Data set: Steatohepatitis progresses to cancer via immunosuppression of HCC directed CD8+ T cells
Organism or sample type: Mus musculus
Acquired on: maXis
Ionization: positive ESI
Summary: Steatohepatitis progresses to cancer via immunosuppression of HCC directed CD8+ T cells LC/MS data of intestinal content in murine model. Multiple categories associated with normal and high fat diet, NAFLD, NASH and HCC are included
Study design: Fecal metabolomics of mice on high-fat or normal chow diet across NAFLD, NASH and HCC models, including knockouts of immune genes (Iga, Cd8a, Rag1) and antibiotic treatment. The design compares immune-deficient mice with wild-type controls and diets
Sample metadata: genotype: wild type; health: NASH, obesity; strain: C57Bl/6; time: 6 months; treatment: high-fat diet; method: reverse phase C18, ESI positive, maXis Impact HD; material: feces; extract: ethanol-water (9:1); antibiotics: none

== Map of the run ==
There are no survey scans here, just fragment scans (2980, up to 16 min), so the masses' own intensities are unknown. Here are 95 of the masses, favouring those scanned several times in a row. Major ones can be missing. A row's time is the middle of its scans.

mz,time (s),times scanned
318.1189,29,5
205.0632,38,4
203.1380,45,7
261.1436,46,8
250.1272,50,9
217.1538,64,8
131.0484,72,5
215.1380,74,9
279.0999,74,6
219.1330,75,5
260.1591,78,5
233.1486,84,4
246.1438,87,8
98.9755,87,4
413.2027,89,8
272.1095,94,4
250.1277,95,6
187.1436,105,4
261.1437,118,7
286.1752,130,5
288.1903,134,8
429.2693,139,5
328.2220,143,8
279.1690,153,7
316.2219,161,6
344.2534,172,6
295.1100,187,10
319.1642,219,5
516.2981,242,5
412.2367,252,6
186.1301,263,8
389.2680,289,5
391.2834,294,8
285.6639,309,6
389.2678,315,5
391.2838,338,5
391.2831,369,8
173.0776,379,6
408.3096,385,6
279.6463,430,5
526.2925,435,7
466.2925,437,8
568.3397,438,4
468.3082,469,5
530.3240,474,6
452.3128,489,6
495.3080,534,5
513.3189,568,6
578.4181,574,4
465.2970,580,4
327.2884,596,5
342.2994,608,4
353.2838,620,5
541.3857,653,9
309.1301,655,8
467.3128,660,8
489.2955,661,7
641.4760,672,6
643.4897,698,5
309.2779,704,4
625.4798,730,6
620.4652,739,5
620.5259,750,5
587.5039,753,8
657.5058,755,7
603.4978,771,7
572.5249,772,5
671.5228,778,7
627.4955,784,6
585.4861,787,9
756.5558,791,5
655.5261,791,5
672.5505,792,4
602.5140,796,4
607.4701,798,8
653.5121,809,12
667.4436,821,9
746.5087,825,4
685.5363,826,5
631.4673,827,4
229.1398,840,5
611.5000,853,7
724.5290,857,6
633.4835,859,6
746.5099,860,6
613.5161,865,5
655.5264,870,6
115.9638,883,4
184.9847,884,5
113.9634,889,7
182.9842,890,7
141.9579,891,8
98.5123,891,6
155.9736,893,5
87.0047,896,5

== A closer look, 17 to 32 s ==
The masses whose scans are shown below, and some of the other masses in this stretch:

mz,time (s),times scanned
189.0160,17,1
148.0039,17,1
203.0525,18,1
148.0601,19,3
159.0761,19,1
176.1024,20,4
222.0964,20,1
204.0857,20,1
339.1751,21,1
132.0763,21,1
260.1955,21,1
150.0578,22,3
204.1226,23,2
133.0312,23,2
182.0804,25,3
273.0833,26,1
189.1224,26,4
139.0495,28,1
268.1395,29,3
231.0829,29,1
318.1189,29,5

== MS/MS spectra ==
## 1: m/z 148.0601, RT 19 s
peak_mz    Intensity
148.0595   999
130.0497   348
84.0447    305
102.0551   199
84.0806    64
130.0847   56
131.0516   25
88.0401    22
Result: glutamic acid, NC(CCC(=O)O)C(=O)O; C5H9NO4, [M+H]+. No standard was run.
Assigned peaks: 148.0595 C5H10NO4+ (precursor); 130.0497 C5H8NO3+ (loss of H2O); 102.0551 C4H8NO2+ (loss of CH2O2); 88.0401 C3H6NO2+ (loss of C2H4O2); 84.0447 C4H6NO+ (loss of CH2O2 + H2O)
Ranked candidates for C5H9NO4 [M+H]+: glutamic acid, NC(CCC(=O)O)C(=O)O, p=0.93; other, p=0.07

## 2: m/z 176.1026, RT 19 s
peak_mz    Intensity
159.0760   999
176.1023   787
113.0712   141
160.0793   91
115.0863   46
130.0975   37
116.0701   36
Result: Citrulline, C6H13N3O3, [M+H]+, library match (level 2). SMILES NC(=O)NCCCC(N)C(=O)O Regioisomers cannot be ruled out by MS2. Compound class: Organic acids and derivatives / Carboxylic acids and derivatives.
Assigned peaks: 176.1023 C6H14N3O3+ (precursor); 159.0760 C6H11N2O3+ (loss of NH3); 130.0975 C5H12N3O+ (loss of CH2O2); 116.0701 C5H10NO2+ (loss of CH4N2O); 115.0863 C5H11N2O+ (loss of CH3NO2); 113.0712 C5H9N2O+ (loss of CH5NO2)

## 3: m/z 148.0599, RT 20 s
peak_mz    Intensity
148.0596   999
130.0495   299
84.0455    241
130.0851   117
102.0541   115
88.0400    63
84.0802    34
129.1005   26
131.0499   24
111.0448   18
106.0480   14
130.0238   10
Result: glutamic acid, NC(CCC(=O)O)C(=O)O; C5H9NO4, [M+H]+. No standard was run. Class: Carboxylic acids and derivatives.
Assigned peaks: 148.0596 C5H10NO4+ (precursor); 130.0495 C5H8NO3+ (loss of H2O); 102.0541 C4H8NO2+ (loss of CH2O2); 88.0400 C3H6NO2+ (loss of C2H4O2); 84.0455 C4H6NO+ (loss of CH2O2 + H2O)
Ranked candidates for C5H9NO4 [M+H]+: glutamic acid, NC(CCC(=O)O)C(=O)O, p=0.92; other, p=0.08

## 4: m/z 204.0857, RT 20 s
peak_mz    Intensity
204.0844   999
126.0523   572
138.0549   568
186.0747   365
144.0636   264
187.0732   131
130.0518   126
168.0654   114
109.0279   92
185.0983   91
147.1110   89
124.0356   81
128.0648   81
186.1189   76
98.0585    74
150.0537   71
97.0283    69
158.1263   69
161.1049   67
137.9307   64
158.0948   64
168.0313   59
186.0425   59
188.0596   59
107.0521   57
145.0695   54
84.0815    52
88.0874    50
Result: Ion formula C8H14NO5+; adduct and structure open.
Assigned peaks: 204.0844 C8H14NO5+ (precursor); 186.0747 C8H12NO4+ (loss of H2O); 168.0654 C8H10NO3+ (loss of 2 H2O); 150.0537 C8H8NO2+ (loss of 3 H2O); 144.0636 C6H10NO3+ (loss of C2H4O2); 138.0549 C7H8NO2+; 109.0279 C6H5O2+; 98.0585 C5H8NO+ (loss of C3H6O4); 97.0283 C5H5O2+ (loss of C3H9NO3); 84.0815 C5H10N+ (loss of C3H4O5)
Ranked candidates for C8H15NO6 [M+H-H2O]+: N-Acetyl-D-Mannosamine, CC(=O)NC(C=O)C(O)C(O)C(O)CO, p=0.10; N-acetylglucosamine, CC(=O)NC1C(O)OC(CO)C(O)C1O, p=0.09; other, p=0.81

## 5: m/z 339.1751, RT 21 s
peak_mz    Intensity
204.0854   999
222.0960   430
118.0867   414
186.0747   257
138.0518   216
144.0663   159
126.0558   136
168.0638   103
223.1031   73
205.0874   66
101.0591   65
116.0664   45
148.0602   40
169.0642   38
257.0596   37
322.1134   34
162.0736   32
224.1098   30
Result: Formula candidates: C13H27N2O8+, score 0.27. By mass alone: 126.0558 C6H8NO2+, 118.0867 C5H12NO2+.

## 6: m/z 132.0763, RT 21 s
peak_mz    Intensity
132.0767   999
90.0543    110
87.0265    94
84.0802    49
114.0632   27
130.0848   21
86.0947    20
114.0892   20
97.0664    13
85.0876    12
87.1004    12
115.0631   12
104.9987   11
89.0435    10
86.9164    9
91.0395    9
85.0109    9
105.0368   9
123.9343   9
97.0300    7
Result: [M+H]+ of C4H9N3O2, probably Creatine, CN(CC(=O)O)C(=N)N.

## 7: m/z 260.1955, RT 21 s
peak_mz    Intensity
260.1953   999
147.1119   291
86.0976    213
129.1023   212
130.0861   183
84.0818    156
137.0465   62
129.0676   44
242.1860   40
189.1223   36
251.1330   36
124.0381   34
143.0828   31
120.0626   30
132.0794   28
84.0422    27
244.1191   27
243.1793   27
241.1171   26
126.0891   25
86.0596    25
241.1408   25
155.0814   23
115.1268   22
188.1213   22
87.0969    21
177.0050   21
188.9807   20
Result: C12H26N3O3+; most likely C12H25N3O3 as [M+H]+. No structure assigned. Class: Carboxylic acids and derivatives.
Assigned peaks: 260.1953 C12H26N3O3+ (precursor); 242.1860 C12H24N3O2+ (loss of H2O); 189.1223 C8H17N2O3+ (loss of C4H9N); 147.1119 C6H15N2O2+ (loss of C6H11NO); 132.0794 C9H10N+; 130.0861 C6H12NO2+ (loss of C6H14N2O); 129.1023 C6H13N2O+ (loss of C6H13NO2); 124.0381 C6H6NO2+; 86.0976 C5H12N+ (loss of C7H14N2O3); 86.0596 C4H8NO+ (loss of C8H18N2O2); 84.0818 C5H10N+ (loss of C7H16N2O3)
Ranked candidates for C12H25N3O3 [M+H]+: isoleucyl-lysine, CCC(C)C(N)C(=O)NC(CCCCN)C(=O)O, p=0.20; leucyllysine, CC(C)CC(N)C(=O)NC(CCCCN)C(=O)O, p=0.12; other, p=0.68

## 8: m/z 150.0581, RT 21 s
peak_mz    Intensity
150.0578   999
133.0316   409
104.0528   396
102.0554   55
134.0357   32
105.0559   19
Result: Methionine, CSCCC(N)C(=O)O; C5H11NO2S, [M+H]+. No standard was run.
Assigned peaks: 150.0578 C5H12NO2S+ (precursor); 133.0316 C5H9O2S+ (loss of NH3); 104.0528 C4H10NS+ (loss of CH2O2); 102.0554 C4H8NO2+ (loss of CH4S)
Ranked candidates for C5H11NO2S [M+H]+: Methionine, CSCCC(N)C(=O)O, p=0.91; other, p=0.09

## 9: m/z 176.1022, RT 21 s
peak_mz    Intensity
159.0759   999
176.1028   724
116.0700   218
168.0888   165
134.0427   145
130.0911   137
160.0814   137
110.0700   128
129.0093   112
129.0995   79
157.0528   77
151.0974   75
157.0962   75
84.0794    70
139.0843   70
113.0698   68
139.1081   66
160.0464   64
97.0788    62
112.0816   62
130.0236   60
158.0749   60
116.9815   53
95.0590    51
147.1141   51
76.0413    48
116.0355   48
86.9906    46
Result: C6H14N3O3+; most likely C6H13N3O3 as [M+H]+. No structure assigned. Class: Carboxylic acids and derivatives.
Assigned peaks: 176.1028 C6H14N3O3+ (precursor); 159.0759 C6H11N2O3+ (loss of NH3); 116.0700 C5H10NO2+ (loss of CH4N2O); 113.0698 C5H9N2O+ (loss of CH5NO2); 110.0700 C5H8N3+; 95.0590 C5H7N2+; 84.0794 C5H10N+ (loss of CH4N2O3)
Ranked candidates for C6H13N3O3 [M+H]+: Citrulline, NC(=O)NCCCC(N)C(=O)O, p=0.26; [(2-aminoacetyl)-(2-aminoethyl)amino] acetate, CC(=O)ON(CCN)C(=O)CN, p=0.08; other, p=0.66

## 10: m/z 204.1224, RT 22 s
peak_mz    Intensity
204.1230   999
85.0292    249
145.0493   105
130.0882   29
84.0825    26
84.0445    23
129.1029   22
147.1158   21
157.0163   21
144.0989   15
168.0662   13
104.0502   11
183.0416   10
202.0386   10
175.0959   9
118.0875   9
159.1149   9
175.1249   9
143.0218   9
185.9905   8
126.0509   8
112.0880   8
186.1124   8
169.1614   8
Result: Ion formula C9H18NO4+; adduct and structure open.
Assigned peaks: 204.1230 C9H18NO4+ (precursor); 145.0493 C6H9O4+ (loss of C3H9N); 104.0502 C7H6N+; 85.0292 C4H5O2+ (loss of C5H13NO2); 84.0445 C4H6NO+ (loss of C5H12O3)

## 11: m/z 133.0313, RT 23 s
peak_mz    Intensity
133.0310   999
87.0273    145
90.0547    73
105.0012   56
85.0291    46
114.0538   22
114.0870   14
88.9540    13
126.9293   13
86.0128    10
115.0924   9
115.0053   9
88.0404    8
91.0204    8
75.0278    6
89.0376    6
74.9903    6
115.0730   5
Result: Appears at about the same time as scan 8, and the two masses fit one molecule, C5H11NO2S, as [M+H]+ there and [M+H-NH3]+ here. The ion is then C5H9O2S+.
Assigned peaks: 133.0310 C5H9O2S+ (precursor); 105.0012 C3H5O2S+ (loss of C2H4); 91.0204 C3H7OS+ (loss of C2H2O); 87.0273 C4H7S+ (loss of CH2O2); 85.0291 C4H5O2+ (loss of CH4S)

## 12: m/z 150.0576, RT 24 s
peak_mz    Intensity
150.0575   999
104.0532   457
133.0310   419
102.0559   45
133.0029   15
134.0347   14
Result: Methionine, CSCCC(N)C(=O)O; C5H11NO2S, [M+H]+. No standard was run. Class: Carboxylic acids and derivatives.
Assigned peaks: 150.0575 C5H12NO2S+ (precursor); 133.0310 C5H9O2S+ (loss of NH3); 104.0532 C4H10NS+ (loss of CH2O2); 102.0559 C4H8NO2+ (loss of CH4S)
Ranked candidates for C5H11NO2S [M+H]+: Methionine, CSCCC(N)C(=O)O, p=0.91; other, p=0.09

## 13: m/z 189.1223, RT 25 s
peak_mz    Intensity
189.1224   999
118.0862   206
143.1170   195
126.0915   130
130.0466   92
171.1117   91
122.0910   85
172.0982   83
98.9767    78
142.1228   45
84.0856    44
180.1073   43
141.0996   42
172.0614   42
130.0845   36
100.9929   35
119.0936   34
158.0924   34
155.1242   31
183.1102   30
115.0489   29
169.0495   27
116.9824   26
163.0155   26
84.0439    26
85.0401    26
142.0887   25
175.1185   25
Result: C8H17N2O3+; most likely C8H16N2O3 as [M+H]+. No structure assigned. Class: Carboxylic acids and derivatives.
Assigned peaks: 189.1224 C8H17N2O3+ (precursor); 171.1117 C8H15N2O2+ (loss of H2O); 143.1170 C7H15N2O+ (loss of CH2O2); 130.0845 C6H12NO2+ (loss of C2H5NO); 126.0915 C7H12NO+ (loss of CH5NO2); 118.0862 C5H12NO2+ (loss of C3H5NO); 115.0489 C4H7N2O2+ (loss of C4H10O); 85.0401 C3H5N2O+ (loss of C5H12O2); 84.0439 C4H6NO+ (loss of C4H11NO2)
Ranked candidates for C8H16N2O3 [M+H]+: 5-amino-5-oxo-2-(propylamino)pentanoic acid, CCCNC(CCC(N)=O)C(=O)O, p=0.13; other, p=0.87

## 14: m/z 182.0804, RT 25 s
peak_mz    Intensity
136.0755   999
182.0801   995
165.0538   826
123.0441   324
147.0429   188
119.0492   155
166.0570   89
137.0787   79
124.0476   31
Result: [M+H]+ of Tyrosine (C9H11NO3); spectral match. NC(Cc1ccc(O)cc1)C(=O)O.
Assigned peaks: 182.0801 C9H12NO3+ (precursor); 165.0538 C9H9O3+ (loss of NH3); 147.0429 C9H7O2+ (loss of H2O + NH3); 136.0755 C8H10NO+ (loss of CH2O2); 123.0441 C7H7O2+ (loss of C2H5NO); 119.0492 C8H7O+ (loss of CH5NO2)

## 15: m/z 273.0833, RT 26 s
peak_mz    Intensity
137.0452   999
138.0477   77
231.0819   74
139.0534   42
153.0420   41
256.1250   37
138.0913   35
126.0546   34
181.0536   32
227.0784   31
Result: Possibly a dimer of the ion at 137.0452. Formula candidates: C12H12F3N2O2+, score 0.14.

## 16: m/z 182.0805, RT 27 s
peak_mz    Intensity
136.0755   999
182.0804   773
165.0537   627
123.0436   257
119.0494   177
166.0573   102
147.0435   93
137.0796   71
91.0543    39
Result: [M+H]+ of Tyrosine (C9H11NO3); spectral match. NC(Cc1ccc(O)cc1)C(=O)O. (Organic acids and derivatives / Carboxylic acids and derivatives).
Assigned peaks: 182.0804 C9H12NO3+ (precursor); 165.0537 C9H9O3+ (loss of NH3); 147.0435 C9H7O2+ (loss of H2O + NH3); 136.0755 C8H10NO+ (loss of CH2O2); 123.0436 C7H7O2+ (loss of C2H5NO); 119.0494 C8H7O+ (loss of CH5NO2); 91.0543 C7H7+ (loss of C2H5NO3)

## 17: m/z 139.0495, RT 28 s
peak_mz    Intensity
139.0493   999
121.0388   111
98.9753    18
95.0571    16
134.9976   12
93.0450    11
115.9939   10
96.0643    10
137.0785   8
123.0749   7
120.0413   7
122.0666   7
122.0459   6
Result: C6H7N2O2+; most likely C6H6N2O2 as [M+H]+. No structure assigned.
Assigned peaks: 139.0493 C6H7N2O2+ (precursor); 121.0388 C6H5N2O+ (loss of H2O); 93.0450 C5H5N2+ (loss of CH2O2)
Ranked candidates for C6H6N2O2 [M+H]+: Urocanic acid, O=C(O)C=Cc1cnc[nH]1, p=0.34; 2-aminonicotinic acid, Nc1ncccc1C(=O)O, p=0.10; 4-aminonicotinic acid, Nc1ccncc1C(=O)O, p=0.06; Nicoxamat, O=C(NO)c1cccnc1, p=0.04; other, p=0.46

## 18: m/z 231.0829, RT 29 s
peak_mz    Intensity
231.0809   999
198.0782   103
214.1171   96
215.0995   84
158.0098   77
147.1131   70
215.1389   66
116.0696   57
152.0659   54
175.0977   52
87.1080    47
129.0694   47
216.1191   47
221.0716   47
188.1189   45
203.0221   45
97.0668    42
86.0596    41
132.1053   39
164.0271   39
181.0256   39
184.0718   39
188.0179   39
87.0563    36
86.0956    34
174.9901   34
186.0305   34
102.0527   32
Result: By mass alone: 129.0694 C10H9+, 87.0563 C3H7N2O+, 86.0596 C4H8NO+.

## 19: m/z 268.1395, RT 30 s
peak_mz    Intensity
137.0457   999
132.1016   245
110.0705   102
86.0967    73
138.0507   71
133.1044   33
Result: Ion formula probably C10H22NO7+. This ion alone may not settle the call.
Assigned peaks: 132.1016 C6H14NO2+ (loss of C4H8O5); 86.0967 C5H12N+ (loss of C5H10O7)

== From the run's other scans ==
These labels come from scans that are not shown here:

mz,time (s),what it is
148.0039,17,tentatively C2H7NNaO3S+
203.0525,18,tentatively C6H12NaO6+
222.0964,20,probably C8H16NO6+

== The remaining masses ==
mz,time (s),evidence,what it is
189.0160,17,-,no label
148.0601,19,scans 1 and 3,"glutamic acid, C5H9NO4 [M+H]+"
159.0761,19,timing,probably [M+H-NH3]+ of the molecule that gives 176.1024 (putatively Citrulline)
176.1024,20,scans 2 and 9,"putatively Citrulline, C6H13N3O3 [M+H]+"
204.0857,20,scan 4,C8H14NO5+
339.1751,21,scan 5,no label
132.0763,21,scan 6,"likely Creatine, C4H9N3O2 [M+H]+"
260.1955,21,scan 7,probably C12H25N3O3 [M+H]+
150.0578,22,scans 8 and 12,"Methionine, C5H11NO2S [M+H]+"
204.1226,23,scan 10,C9H18NO4+
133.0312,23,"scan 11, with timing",probably [M+H-NH3]+ of the molecule that gives 150.0578 (Methionine)
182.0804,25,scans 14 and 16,"putatively Tyrosine, C9H11NO3 [M+H]+"
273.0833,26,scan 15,no label
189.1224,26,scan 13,probably C8H16N2O3 [M+H]+
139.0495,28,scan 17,probably C6H6N2O2 [M+H]+
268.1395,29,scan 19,tentatively C10H22NO7+
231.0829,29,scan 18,no label
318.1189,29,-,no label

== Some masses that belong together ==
- At 20 s, 2 masses probably come from one molecule, putatively Citrulline (C6H13N3O3): 176.1024 [M+H]+ and 159.0761 [M+H-NH3]+.
- At 22 s, 2 masses probably come from one molecule, Methionine (C5H11NO2S): 150.0578 [M+H]+ and 133.0312 [M+H-NH3]+.